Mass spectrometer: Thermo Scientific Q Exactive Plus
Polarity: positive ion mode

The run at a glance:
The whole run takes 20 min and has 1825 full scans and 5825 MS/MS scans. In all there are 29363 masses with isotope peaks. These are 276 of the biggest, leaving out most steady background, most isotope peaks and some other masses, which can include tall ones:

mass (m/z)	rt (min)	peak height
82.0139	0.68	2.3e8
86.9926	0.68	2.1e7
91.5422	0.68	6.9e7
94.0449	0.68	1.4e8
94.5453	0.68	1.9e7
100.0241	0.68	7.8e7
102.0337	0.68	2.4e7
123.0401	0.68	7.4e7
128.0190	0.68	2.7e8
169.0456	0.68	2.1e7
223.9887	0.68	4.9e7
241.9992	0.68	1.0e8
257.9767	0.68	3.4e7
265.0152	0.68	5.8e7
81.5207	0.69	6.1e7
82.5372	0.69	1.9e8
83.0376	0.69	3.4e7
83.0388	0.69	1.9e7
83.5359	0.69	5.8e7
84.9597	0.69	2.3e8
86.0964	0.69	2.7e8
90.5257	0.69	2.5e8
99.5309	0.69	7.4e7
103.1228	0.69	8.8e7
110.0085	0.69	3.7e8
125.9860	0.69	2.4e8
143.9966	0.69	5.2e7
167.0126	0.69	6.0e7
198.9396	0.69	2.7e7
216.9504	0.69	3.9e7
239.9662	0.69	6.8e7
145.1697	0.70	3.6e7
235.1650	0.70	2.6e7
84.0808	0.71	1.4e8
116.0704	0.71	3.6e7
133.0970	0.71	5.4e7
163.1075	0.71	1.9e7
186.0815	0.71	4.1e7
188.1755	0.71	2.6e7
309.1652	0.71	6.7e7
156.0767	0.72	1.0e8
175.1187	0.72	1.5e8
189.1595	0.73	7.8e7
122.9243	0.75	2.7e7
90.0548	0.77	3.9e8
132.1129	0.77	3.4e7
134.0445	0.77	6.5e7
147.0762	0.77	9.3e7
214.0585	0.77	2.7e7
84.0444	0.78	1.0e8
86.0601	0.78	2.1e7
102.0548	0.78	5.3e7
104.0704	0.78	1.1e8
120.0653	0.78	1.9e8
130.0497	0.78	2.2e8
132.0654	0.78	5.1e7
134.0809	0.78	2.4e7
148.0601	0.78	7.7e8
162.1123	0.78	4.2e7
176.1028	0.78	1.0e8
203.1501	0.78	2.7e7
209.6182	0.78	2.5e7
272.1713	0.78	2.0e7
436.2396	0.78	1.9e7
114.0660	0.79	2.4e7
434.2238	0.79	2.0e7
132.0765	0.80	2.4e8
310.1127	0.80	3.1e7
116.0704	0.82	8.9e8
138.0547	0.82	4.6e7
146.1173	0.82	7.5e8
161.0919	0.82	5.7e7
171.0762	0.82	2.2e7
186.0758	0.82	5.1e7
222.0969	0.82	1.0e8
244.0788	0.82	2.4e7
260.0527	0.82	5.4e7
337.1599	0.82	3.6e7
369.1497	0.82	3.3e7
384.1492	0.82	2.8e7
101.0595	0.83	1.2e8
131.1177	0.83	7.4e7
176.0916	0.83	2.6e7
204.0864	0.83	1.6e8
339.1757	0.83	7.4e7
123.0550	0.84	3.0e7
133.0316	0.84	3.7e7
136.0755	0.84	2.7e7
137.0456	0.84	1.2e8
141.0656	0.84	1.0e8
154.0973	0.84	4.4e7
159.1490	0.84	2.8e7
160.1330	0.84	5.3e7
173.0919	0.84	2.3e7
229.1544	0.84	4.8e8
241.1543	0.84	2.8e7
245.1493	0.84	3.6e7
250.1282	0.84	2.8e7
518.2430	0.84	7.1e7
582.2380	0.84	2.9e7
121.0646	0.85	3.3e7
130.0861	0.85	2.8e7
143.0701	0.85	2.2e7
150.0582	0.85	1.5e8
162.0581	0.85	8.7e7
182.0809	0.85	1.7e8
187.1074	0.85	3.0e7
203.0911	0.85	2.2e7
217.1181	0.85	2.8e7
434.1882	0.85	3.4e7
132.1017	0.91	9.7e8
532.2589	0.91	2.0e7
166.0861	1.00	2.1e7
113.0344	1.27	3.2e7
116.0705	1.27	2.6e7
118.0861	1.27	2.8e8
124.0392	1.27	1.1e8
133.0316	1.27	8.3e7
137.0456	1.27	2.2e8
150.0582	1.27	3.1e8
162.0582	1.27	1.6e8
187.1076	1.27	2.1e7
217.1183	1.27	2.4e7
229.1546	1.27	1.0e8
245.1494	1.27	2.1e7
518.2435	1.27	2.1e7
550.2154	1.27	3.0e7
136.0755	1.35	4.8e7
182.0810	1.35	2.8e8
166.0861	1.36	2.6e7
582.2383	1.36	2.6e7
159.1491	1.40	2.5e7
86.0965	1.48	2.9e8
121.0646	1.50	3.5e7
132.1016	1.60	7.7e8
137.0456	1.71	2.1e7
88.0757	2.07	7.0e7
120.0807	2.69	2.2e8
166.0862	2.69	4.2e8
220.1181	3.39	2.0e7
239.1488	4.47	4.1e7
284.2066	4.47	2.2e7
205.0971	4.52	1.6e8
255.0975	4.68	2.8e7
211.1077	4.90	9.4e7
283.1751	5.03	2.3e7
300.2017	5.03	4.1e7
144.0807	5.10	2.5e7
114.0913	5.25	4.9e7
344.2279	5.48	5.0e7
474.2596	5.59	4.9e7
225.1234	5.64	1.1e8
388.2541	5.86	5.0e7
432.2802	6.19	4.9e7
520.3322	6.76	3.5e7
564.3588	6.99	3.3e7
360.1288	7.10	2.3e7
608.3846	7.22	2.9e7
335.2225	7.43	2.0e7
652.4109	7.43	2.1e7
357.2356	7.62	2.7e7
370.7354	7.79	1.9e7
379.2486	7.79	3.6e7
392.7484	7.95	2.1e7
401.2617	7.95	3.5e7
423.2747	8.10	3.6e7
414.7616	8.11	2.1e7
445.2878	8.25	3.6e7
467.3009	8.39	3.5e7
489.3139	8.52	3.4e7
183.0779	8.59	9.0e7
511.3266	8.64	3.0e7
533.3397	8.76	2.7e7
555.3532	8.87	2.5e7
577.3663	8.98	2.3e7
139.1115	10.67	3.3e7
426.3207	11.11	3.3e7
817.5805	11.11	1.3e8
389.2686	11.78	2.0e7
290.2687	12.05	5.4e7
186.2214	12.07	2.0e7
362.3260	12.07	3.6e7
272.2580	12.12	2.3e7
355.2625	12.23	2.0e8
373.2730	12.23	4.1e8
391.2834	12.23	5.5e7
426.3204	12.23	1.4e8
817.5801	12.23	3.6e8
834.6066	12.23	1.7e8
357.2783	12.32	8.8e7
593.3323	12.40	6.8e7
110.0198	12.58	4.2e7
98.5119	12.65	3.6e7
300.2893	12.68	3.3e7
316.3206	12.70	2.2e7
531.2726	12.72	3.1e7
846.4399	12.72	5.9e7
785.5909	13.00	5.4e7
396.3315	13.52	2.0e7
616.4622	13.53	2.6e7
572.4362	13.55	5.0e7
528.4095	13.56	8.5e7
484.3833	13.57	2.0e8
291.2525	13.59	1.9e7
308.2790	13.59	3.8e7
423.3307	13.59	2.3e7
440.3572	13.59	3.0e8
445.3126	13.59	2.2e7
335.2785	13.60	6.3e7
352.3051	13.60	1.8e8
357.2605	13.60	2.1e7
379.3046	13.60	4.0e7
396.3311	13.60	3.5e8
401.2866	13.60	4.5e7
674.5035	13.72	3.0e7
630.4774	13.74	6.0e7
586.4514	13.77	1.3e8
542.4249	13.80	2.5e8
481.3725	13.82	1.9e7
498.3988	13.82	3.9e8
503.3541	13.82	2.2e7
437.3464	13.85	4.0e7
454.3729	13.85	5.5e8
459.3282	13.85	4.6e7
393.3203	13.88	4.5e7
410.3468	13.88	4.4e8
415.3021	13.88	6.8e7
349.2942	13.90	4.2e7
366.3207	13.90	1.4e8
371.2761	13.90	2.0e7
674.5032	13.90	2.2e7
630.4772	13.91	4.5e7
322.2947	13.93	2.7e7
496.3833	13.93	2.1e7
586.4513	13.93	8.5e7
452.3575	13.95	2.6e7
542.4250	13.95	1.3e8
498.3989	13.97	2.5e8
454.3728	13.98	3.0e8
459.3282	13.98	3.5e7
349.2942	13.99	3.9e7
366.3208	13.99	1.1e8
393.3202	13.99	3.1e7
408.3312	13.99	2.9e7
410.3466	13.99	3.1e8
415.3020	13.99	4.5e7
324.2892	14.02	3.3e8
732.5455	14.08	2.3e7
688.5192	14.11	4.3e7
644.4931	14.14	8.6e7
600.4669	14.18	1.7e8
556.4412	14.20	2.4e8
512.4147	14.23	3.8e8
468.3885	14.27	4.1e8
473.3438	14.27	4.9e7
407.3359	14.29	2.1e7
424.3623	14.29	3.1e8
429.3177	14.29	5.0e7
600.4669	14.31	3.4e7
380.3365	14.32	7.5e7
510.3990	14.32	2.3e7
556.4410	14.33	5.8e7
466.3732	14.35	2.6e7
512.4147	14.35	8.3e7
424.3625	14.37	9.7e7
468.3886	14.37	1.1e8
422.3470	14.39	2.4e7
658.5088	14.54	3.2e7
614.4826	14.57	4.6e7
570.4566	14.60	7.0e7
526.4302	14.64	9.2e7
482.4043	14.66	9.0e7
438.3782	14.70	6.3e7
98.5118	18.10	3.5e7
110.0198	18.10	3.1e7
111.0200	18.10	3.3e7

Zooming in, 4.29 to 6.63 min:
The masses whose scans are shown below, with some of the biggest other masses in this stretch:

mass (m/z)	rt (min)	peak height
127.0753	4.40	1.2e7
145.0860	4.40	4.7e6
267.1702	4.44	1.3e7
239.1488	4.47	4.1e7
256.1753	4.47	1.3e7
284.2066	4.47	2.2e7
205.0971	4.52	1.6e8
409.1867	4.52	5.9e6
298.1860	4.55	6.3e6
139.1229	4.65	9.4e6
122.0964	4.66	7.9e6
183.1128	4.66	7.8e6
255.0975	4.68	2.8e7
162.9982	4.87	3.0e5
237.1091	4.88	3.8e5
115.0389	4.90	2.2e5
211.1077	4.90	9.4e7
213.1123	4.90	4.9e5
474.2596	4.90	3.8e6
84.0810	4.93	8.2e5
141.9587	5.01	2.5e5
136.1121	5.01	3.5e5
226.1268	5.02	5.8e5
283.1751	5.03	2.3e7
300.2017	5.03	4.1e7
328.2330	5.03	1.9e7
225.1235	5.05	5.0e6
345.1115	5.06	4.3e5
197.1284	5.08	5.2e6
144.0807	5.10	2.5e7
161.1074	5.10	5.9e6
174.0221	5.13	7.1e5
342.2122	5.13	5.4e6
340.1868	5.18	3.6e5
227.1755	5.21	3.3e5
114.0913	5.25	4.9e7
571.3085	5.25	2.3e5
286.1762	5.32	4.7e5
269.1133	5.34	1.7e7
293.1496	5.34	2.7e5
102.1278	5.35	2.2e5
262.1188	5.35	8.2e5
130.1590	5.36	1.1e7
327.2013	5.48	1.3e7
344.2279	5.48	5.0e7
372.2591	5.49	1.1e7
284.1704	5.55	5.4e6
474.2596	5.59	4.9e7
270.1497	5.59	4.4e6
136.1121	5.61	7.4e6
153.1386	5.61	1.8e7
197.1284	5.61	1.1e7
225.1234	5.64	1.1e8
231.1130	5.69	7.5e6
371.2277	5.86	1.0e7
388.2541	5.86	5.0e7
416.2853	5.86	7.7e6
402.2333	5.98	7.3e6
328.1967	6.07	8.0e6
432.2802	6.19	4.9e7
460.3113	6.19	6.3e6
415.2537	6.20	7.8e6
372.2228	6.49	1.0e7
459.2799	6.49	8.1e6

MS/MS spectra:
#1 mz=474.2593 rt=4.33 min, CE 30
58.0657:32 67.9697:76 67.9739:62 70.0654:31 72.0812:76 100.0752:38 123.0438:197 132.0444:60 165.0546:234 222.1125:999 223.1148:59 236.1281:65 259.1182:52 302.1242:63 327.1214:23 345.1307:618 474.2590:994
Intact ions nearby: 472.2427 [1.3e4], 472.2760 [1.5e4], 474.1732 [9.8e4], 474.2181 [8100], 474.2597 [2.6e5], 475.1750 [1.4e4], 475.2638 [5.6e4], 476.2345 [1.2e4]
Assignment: Likely Di-dihydrocaffeoyl spermidine, O=C(CCc1ccc(O)c(O)c1)NCCCCNCCCNC(=O)CCc1ccc(O)c(O)c1 (C25H35N3O6, [M+H]+). Estimated probability 0.78. Likely class: Phenols.
Fragment ions: 474.2590 C25H36N3O6+ (precursor); 345.1307 C17H19N3O5+•; 259.1182 C12H19O6+; 236.1281 C13H18NO3+; 222.1125 C12H16NO3+; 165.0546 C9H9O3+; 132.0444 C8H6NO+; 123.0438 C7H7O2+; 72.0812 C4H10N+
Possible structures for C25H35N3O6 [M+H]+ (probability): Di-dihydrocaffeoyl spermidine, O=C(CCc1ccc(O)c(O)c1)NCCCCNCCCNC(=O)CCc1ccc(O)c(O)c1, p=0.78; NCCCCN(CCCNC(=O)CCc1ccc(O)c(O)c1)C(=O)CCc1ccc(O)c(O)c1, p=0.06; NCCCNCCCCN(C(=O)CCc1ccc(O)c(O)c1)C(=O)CCc1ccc(O)c(O)c1, p=0.03; NCCCN(CCCCNC(=O)CCc1ccc(O)c(O)c1)C(=O)CCc1ccc(O)c(O)c1, p=0.03; none of these, p=0.10

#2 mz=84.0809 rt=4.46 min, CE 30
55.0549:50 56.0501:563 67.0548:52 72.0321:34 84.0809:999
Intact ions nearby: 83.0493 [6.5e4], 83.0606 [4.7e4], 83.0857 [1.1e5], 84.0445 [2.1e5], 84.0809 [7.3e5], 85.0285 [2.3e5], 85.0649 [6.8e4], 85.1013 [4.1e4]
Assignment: The ion is C5H10N+. Estimated probability 1.00.
Fragment ions: 84.0809 C5H10N+ (precursor); 67.0548 C5H7+; 56.0501 C3H6N+; 55.0549 C4H7+
Possible structures (probability): Prolinol, OCC1CCCN1 as [M+H-H2O]+, p=0.21; piperidin-3-ol, OC1CCCNC1 as [M+H-H2O]+, p=0.10; Tetrahydropyridine, C1=CNCCC1 as [M+H]+, p=0.05; none of these, p=0.64

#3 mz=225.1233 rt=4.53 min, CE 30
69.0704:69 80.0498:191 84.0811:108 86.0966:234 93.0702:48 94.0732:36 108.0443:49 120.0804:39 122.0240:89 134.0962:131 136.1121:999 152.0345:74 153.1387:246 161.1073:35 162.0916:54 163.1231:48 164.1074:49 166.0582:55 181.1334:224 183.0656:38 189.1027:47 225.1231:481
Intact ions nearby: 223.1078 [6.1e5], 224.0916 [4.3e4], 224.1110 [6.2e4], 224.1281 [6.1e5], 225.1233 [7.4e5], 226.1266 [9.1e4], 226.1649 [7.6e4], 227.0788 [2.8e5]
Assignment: Ion C11H17N2O3+, likely [M+H]+ of C11H16N2O3; structure open. Estimated probability 0.94.
Fragment ions: 225.1231 C11H17N2O3+ (precursor); 189.1027 C11H13N2O+; 181.1334 C10H17N2O+; 164.1074 C10H14NO+; 163.1231 C10H15N2+; 162.0916 C10H12NO+; 153.1387 C9H17N2+; 152.0345 C7H6NO3+; 136.1121 C9H14N+; 134.0962 C9H12N+; 122.0240 C6H4NO2+; 108.0443 C6H6NO+; 93.0702 C7H9+; 86.0966 C5H12N+; 84.0811 C5H10N+; 80.0498 C5H6N+; 69.0704 C5H9+
Possible structures for C11H16N2O3 [M+H]+ (probability): NCCCCCn1c(C=O)ccc1C(=O)O (in silico), p=0.12; none of these, p=0.88

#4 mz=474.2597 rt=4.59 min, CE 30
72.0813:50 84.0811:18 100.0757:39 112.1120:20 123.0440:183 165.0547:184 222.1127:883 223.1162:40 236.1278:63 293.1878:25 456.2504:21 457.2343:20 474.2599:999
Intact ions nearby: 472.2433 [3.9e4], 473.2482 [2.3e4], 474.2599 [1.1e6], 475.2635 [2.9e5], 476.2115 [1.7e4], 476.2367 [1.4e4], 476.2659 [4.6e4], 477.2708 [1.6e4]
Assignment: Likely Di-dihydrocaffeoyl spermidine, O=C(CCc1ccc(O)c(O)c1)NCCCCNCCCNC(=O)CCc1ccc(O)c(O)c1 (C25H35N3O6, [M+H]+). Estimated probability 0.82.
Fragment ions: 474.2599 C25H36N3O6+ (precursor); 236.1278 C13H18NO3+; 222.1127 C12H16NO3+; 165.0547 C9H9O3+; 123.0440 C7H7O2+; 100.0757 C5H10NO+; 72.0813 C4H10N+
Possible structures for C25H35N3O6 [M+H]+ (probability): Di-dihydrocaffeoyl spermidine, O=C(CCc1ccc(O)c(O)c1)NCCCCNCCCNC(=O)CCc1ccc(O)c(O)c1, p=0.82; NCCCCN(CCCNC(=O)CCc1ccc(O)c(O)c1)C(=O)CCc1ccc(O)c(O)c1, p=0.06; NCCCNCCCCN(C(=O)CCc1ccc(O)c(O)c1)C(=O)CCc1ccc(O)c(O)c1, p=0.03; NCCCN(CCCCNC(=O)CCc1ccc(O)c(O)c1)C(=O)CCc1ccc(O)c(O)c1, p=0.03; none of these, p=0.06

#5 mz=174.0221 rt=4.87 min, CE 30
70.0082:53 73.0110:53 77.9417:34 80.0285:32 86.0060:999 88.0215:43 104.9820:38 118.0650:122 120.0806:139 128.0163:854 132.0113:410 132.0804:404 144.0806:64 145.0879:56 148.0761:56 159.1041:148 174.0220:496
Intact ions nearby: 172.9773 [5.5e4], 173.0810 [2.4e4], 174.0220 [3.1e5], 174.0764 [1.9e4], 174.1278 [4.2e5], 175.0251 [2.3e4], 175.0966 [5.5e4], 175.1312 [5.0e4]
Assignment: Tentative composition C6H8NO3S+. This spectrum alone may not be enough to confirm it. Estimated probability 0.84. The spectrum may be mixed.
Fragment ions: 174.0220 C6H8NO3S+ (precursor); 132.0113 C4H6NO2S+; 128.0163 C5H6NOS+; 88.0215 C3H6NS+; 86.0060 C3H4NS+; 73.0110 C3H5S+
Possible structures for C6H7NO3S [M+H]+ (probability): CC(=O)C1=NC(C(=O)O)CS1 (in silico), p=0.15; 7-oxo-4-thia-1-azabicyclo[3.2.0]heptane-2-carboxylic acid, O=C(O)C1CSC2CC(=O)N21, p=0.05; none of these, p=0.80

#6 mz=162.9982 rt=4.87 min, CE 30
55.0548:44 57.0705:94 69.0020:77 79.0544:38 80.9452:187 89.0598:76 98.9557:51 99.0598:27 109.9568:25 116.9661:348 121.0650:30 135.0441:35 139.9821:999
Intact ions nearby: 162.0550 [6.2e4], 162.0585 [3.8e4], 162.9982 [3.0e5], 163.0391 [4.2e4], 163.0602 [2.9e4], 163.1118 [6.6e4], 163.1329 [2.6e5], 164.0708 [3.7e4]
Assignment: Likely inorganic or metal-containing ion. Estimated probability 0.80. The spectrum may be mixed.

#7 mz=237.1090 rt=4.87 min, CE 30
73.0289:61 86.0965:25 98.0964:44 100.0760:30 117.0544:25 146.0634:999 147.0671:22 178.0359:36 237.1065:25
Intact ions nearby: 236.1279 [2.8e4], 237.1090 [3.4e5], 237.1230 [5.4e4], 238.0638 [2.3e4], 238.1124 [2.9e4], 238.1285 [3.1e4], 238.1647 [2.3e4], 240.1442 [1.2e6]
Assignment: Formula candidates: C9H21N2OS2+ 0.78. Top candidate: [M+H]+ of C9H20N2OS2. Assuming C9H21N2OS2+: assigned ions: 146.0634 C6H12NOS+, 98.0964 C6H12N+. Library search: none.

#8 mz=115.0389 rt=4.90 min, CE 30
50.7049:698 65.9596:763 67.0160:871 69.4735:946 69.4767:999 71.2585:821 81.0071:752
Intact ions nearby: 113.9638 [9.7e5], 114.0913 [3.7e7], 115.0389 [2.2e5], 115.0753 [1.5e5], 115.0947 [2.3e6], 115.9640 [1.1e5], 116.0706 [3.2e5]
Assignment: Tentative composition C5H7O3+. Much of the strong signal is not assigned to this ion. The spectrum may be mixed.

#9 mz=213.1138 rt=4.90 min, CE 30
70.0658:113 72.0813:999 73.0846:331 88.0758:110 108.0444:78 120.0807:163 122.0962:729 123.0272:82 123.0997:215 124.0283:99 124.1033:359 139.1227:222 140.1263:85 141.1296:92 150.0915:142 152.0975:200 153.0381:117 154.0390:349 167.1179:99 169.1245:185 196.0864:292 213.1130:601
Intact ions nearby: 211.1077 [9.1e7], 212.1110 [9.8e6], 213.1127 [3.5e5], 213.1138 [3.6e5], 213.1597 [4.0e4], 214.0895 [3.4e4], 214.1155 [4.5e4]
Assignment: Ion C10H15N2O3+, likely [M+H]+ of C10H14N2O3; structure open. The selected precursor is its M+2 isotope peak. Estimated probability 0.74. The spectrum may be mixed.

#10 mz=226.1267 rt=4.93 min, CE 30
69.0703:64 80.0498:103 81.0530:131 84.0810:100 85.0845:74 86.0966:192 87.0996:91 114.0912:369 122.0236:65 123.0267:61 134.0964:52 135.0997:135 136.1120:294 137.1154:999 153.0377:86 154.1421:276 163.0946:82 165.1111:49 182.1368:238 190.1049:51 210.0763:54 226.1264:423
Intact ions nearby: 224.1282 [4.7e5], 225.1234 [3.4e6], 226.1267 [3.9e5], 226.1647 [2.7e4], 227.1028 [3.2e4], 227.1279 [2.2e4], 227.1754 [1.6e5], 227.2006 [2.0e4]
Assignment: The ion is C11H17N2O3+. The selected precursor is its M+1 isotope peak.

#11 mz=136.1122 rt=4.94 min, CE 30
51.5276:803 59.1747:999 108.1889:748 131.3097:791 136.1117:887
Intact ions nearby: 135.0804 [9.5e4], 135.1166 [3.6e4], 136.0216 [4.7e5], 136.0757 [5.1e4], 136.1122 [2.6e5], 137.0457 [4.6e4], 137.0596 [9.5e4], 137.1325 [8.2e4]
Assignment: This mass peaks at the same time as that of scan 3, whose fragments include this mass, so it may be a piece broken off in the ion source. Without that clue: The ion is C9H14N+. Possibly formed in the source. The spectrum may be mixed.

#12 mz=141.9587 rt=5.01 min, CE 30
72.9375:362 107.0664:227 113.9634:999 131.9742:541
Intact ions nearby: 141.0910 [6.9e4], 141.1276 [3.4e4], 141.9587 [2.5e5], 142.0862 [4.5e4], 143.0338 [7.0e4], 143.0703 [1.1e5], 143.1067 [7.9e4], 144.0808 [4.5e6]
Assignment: Likely inorganic or metal-containing ion. Estimated probability 0.65.

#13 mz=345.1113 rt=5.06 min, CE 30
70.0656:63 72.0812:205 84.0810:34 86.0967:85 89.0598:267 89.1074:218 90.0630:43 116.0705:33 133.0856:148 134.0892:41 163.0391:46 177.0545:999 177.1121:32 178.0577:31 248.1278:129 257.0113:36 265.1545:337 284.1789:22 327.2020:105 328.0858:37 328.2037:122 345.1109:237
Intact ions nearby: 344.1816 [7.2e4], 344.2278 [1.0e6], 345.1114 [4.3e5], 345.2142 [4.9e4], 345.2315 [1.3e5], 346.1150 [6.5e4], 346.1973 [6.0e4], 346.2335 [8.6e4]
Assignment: Tentatively COc1cc(C=CC(O)=NCCCCN)ccc1OS(=O)(=O)O or a related isomer (C14H20N2O6S, [M+H]+). Estimated probability 0.52.
Fragment ions: 345.1109 C14H21N2O6S+ (precursor); 265.1545 C14H21N2O3+; 248.1278 C14H18NO3+; 177.0545 C10H9O3+; 163.0391 C9H7O3+; 89.1074 C4H13N2+; 89.0598 C4H9O2+; 86.0967 C5H12N+; 72.0812 C4H10N+; 70.0656 C4H8N+
Possible structures for C14H20N2O6S [M+H]+ (probability): COc1cc(C=CC(O)=NCCCCN)ccc1OS(=O)(=O)O, p=0.26; none of these, p=0.74

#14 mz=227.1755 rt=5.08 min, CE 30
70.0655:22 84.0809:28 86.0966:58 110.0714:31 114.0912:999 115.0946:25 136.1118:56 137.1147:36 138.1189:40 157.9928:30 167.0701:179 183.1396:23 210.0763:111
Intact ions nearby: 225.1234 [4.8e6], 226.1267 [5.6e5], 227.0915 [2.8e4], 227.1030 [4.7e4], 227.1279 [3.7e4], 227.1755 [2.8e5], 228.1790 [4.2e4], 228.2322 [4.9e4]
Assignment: Tentative composition C12H23N2O2+. Estimated probability 0.82.
Fragment ions: 136.1118 C9H14N+; 114.0912 C6H12NO+; 86.0966 C5H12N+

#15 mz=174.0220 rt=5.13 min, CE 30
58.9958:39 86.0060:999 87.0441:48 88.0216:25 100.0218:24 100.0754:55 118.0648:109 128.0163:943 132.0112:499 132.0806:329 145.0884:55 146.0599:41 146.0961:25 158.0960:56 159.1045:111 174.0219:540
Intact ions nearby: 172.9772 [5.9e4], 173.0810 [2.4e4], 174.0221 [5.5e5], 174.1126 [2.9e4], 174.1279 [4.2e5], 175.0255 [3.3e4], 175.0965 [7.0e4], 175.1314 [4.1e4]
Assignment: Ion C6H8NO3S+, likely [M+H]+ of C6H7NO3S; structure open. Estimated probability 0.75.
Fragment ions: 174.0219 C6H8NO3S+ (precursor); 132.0112 C4H6NO2S+; 128.0163 C5H6NOS+; 87.0441 C4H7O2+; 86.0060 C3H4NS+
Possible structures for C6H7NO3S [M+H]+ (probability): CC(=O)C1=NC(C(=O)O)CS1 (in silico), p=0.21; 7-oxo-4-thia-1-azabicyclo[3.2.0]heptane-2-carboxylic acid, O=C(O)C1CSC2CC(=O)N21, p=0.07; none of these, p=0.72

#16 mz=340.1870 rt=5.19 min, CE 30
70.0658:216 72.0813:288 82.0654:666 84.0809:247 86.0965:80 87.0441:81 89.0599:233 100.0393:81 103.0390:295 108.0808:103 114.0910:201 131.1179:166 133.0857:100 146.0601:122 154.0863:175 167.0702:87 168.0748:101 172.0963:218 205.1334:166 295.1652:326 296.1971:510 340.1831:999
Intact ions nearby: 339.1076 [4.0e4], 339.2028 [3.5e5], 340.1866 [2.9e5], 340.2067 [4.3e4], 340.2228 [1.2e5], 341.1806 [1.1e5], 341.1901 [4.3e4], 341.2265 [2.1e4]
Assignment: Precursor loses CO2 to 296.1971, CH3NO to 295.1652. Formula candidates: C16H26N3O5+ 0.51. Top candidate: [M+H]+ of C16H25N3O5. Assuming C16H26N3O5+: peaks explained: 296.1971 C15H26N3O3+, 295.1652 C15H23N2O4+, 205.1334 C12H17N2O+, 172.0963 C8H14NO3+, 167.0702 C9H11O3+, 154.0863 C8H12NO2+, 146.0601 C9H8NO+, 131.1179 C6H15N2O+, 114.0910 C6H12NO+, 108.0808 C7H10N+, 103.0390 C4H7O3+, 100.0393 C4H6NO2+, 89.0599 C4H9O2+, 87.0441 C4H7O2+, 86.0965 C5H12N+, 84.0809 C5H10N+, 82.0654 C5H8N+, 72.0813 C4H10N+, 70.0658 C4H8N+. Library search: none.

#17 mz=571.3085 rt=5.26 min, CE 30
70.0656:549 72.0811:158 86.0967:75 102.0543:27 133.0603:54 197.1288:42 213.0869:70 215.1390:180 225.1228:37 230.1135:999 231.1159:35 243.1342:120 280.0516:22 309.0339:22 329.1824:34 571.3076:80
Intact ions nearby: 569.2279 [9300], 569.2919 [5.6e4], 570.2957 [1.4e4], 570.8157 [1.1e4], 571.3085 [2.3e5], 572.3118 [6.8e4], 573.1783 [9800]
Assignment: Fragments with one fitting formula: 86.0967 C5H12N+, 72.0811 C4H10N+, 70.0656 C4H8N+. Formula: undetermined. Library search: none.

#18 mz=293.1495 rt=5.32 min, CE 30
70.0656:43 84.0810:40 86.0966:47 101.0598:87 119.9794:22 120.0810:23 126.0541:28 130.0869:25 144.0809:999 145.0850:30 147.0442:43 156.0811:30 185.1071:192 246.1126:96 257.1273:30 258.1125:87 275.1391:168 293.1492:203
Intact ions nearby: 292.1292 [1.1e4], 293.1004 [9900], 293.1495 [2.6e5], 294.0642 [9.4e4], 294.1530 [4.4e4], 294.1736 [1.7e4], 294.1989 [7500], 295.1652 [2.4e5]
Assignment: Ion C15H21N2O4+, likely [M+H]+ of C15H20N2O4; structure open. Estimated probability 0.79.
Fragment ions: 293.1492 C15H21N2O4+ (precursor); 275.1391 C15H19N2O3+; 258.1125 C15H16NO3+; 246.1126 C14H16NO3+; 185.1071 C12H13N2+; 147.0442 C9H7O2+; 144.0809 C10H10N+; 101.0598 C5H9O2+; 86.0966 C5H12N+; 84.0810 C5H10N+; 70.0656 C4H8N+
Possible structures for C15H20N2O4 [M+H]+ (probability): 2-[2-(1H-indol-3-yl)ethylamino]oxane-3,4,5-triol, OC1COC(NCCc2c[nH]c3ccccc23)C(O)C1O, p=0.08; OCC(O)C(O)C(O)C1NCCc2c1[nH]c1ccccc21 (in silico), p=0.08; none of these, p=0.84

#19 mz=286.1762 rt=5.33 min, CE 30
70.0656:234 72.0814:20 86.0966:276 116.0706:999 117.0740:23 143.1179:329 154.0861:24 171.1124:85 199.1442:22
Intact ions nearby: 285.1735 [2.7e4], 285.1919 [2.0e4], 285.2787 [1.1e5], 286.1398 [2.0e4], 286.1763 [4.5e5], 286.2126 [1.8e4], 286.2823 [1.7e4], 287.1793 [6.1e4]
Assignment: Tentatively Ala-Val-Pro, CC(N)C(=O)NC(C(=O)N1CCCC1C(=O)O)C(C)C or a related isomer (C13H23N3O4, [M+H]+). Estimated probability 0.51.
Fragment ions: 171.1124 C8H15N2O2+; 143.1179 C7H15N2O+; 116.0706 C5H10NO2+; 86.0966 C5H12N+; 70.0656 C4H8N+

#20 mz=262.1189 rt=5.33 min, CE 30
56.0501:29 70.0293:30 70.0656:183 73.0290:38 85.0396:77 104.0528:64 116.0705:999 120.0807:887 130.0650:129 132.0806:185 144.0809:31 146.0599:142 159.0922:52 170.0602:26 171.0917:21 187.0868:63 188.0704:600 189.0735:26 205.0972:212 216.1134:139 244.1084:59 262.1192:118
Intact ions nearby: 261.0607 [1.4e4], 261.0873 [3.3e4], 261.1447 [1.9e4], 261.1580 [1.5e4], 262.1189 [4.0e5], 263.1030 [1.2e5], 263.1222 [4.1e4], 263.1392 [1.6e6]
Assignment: Likely Glycyl-tryptophan, NCC(=O)NC(Cc1c[nH]c2ccccc12)C(=O)O or a close isomer (C13H15N3O3, [M+H]+). Estimated probability 0.71. Likely class: Carboxylic acids and derivatives.
Fragment ions: 262.1192 C13H16N3O3+ (precursor); 244.1084 C13H14N3O2+; 216.1134 C12H14N3O+; 205.0972 C11H13N2O2+; 188.0704 C11H10NO2+; 187.0868 C11H11N2O+; 159.0922 C10H11N2+; 146.0599 C9H8NO+; 132.0806 C9H10N+; 130.0650 C9H8N+; 120.0807 C8H10N+; 116.0705 C5H10NO2+; 85.0396 C3H5N2O+; 70.0656 C4H8N+

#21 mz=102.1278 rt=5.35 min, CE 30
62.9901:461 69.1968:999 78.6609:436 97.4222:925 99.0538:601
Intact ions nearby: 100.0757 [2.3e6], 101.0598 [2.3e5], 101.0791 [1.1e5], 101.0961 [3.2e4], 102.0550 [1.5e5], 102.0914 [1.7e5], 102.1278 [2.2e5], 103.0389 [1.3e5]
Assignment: Tentative composition C6H16N+. A better scan would help confirm this. Much of the strong signal is not assigned to this ion. The spectrum may be mixed.

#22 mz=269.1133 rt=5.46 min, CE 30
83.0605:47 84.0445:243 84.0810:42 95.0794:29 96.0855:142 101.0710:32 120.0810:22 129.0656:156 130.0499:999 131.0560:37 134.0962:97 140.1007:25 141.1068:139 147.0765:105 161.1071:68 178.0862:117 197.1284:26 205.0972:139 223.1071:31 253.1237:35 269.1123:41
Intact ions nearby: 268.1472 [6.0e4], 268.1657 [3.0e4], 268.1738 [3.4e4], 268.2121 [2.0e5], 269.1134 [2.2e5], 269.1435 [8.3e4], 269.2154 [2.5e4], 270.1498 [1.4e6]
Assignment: Ion C12H17N2O5+, likely [M+H]+ of C12H16N2O5; structure open. Estimated probability 0.92.
Fragment ions: 269.1123 C12H17N2O5+ (precursor); 205.0972 C11H13N2O2+; 178.0862 C10H12NO2+; 161.1071 C10H13N2+; 147.0765 C5H11N2O3+; 134.0962 C9H12N+; 130.0499 C5H8NO3+; 129.0656 C5H9N2O2+; 84.0810 C5H10N+; 84.0445 C4H6NO+; 83.0605 C4H7N2+
Possible structures for C12H16N2O5 [M+H]+ (probability): NC(=O)CCC(NC(=O)CCc1ccco1)C(=O)O (in silico), p=0.14; CC(=O)C=CC=CC(=O)NC(CCC(N)=O)C(=O)O (in silico), p=0.06; none of these, p=0.80

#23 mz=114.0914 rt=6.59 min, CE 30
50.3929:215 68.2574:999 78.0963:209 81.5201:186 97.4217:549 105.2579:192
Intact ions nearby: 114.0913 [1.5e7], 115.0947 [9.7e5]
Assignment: Tentative composition C6H12NO+. A better scan would help confirm this. Much of the strong signal is not assigned to this ion.

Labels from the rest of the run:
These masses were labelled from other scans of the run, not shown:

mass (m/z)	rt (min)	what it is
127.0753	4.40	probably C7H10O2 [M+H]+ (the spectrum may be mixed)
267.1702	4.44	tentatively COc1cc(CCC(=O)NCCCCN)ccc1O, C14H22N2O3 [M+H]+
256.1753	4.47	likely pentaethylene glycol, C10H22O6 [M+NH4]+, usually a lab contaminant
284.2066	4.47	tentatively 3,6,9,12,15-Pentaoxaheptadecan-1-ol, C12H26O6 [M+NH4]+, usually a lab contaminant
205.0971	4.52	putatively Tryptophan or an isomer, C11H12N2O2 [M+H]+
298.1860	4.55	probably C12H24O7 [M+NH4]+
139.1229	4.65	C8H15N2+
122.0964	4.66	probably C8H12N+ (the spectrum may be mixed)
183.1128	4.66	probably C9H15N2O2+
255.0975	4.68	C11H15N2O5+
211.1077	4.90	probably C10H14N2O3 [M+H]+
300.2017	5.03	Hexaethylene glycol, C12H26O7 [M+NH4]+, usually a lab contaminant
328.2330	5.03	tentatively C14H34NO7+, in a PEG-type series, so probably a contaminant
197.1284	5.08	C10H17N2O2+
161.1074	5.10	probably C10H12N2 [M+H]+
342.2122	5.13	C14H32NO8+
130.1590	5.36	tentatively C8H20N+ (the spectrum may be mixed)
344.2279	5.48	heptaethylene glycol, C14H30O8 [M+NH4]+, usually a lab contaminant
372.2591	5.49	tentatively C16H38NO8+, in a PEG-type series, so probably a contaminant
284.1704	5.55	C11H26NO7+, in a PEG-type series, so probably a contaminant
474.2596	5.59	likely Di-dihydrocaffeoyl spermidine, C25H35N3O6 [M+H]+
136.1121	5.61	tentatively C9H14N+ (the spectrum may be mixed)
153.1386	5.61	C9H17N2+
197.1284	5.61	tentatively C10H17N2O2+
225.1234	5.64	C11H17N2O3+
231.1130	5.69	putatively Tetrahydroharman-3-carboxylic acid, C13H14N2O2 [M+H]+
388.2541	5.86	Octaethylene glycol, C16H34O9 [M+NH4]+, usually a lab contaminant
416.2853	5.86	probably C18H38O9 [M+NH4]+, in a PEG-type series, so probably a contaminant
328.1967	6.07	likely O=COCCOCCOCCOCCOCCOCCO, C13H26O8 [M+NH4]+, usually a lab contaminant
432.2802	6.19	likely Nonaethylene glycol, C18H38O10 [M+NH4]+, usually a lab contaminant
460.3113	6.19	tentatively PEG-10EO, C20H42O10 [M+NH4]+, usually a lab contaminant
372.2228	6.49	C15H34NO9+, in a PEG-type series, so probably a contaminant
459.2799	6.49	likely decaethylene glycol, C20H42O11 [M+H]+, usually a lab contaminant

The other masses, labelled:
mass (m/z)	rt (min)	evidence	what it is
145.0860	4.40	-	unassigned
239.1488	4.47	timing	probably [M+H]+ of the molecule that gives 256.1753 (likely pentaethylene glycol), usually a lab contaminant
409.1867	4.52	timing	probably [2M+H]+ of the molecule that gives 205.0971 (putatively Tryptophan or an isomer)
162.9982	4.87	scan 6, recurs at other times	probably an inorganic or metal-containing ion (perhaps background, or a peak's tail)
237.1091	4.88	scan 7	unassigned
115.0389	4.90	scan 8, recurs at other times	tentatively C5H7O3+ (the spectrum may be mixed) (perhaps background, or a peak's tail)
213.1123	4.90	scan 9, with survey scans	probably an isotope peak of 211.1077
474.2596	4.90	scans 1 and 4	likely Di-dihydrocaffeoyl spermidine, C25H35N3O6 [M+H]+
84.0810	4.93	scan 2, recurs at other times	C5H10N+ (perhaps background, or a peak's tail)
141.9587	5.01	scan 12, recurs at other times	probably an inorganic or metal-containing ion (perhaps background, or a peak's tail)
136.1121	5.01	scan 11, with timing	C9H14N+, probably an in-source fragment of the molecule that gives 225.1235 (C11H16N2O3)
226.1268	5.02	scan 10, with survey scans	probably an isotope peak of 225.1235
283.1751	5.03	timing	probably [M+H]+ of the molecule that gives 300.2017 (Hexaethylene glycol), usually a lab contaminant
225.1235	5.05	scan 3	probably C11H16N2O3 [M+H]+
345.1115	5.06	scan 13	tentatively COc1cc(C=CC(O)=NCCCCN)ccc1OS(=O)(=O)O or an isomer, C14H20N2O6S [M+H]+
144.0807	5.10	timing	probably [M+H-NH3]+ of the molecule that gives 161.1074 (C10H12N2)
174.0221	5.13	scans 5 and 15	probably C6H7NO3S [M+H]+
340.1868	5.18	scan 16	unassigned
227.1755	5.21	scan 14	tentatively C12H23N2O2+
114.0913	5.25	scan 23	tentatively C6H12NO+ (the spectrum may be mixed)
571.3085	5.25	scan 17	unassigned
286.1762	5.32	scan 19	tentatively Ala-Val-Pro or an isomer, C13H23N3O4 [M+H]+
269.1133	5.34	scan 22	probably C12H16N2O5 [M+H]+
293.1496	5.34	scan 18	probably C15H20N2O4 [M+H]+
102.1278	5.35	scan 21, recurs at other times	tentatively C6H16N+ (the spectrum may be mixed) (perhaps background, or a peak's tail)
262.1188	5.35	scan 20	likely Glycyl-tryptophan or an isomer, C13H15N3O3 [M+H]+
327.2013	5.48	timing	probably [M+H]+ of the molecule that gives 344.2279 (heptaethylene glycol), usually a lab contaminant
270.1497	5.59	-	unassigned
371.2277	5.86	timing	probably [M+H]+ of the molecule that gives 388.2541 (Octaethylene glycol), usually a lab contaminant
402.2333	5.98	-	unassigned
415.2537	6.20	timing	probably [M+H]+ of the molecule that gives 432.2802 (likely Nonaethylene glycol), usually a lab contaminant

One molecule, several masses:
- At 4.47 min, 2 masses probably come from one molecule, likely pentaethylene glycol (C10H22O6), usually a lab contaminant: 256.1753 [M+NH4]+ and 239.1488 [M+H]+.
- At 4.52 min, 2 masses probably come from one molecule, putatively Tryptophan or an isomer (C11H12N2O2): 205.0971 [M+H]+ and 409.1867 [2M+H]+.
- At 5.03 min, 2 masses probably come from one molecule, Hexaethylene glycol (C12H26O7), usually a lab contaminant: 300.2017 [M+NH4]+ and 283.1751 [M+H]+.
- At 5.05 min, 2 masses probably come from one molecule, C11H16N2O3: 225.1235 [M+H]+ and 136.1121 fragment.
- At 5.10 min, 2 masses probably come from one molecule, C10H12N2: 161.1074 [M+H]+ and 144.0807 [M+H-NH3]+.
- At 5.48 min, 2 masses probably come from one molecule, heptaethylene glycol (C14H30O8), usually a lab contaminant: 344.2279 [M+NH4]+ and 327.2013 [M+H]+.
- At 5.86 min, 2 masses probably come from one molecule, Octaethylene glycol (C16H34O9), usually a lab contaminant: 388.2541 [M+NH4]+ and 371.2277 [M+H]+.
- At 6.19 min, 2 masses probably come from one molecule, likely Nonaethylene glycol (C18H38O10), usually a lab contaminant: 432.2802 [M+NH4]+ and 415.2537 [M+H]+.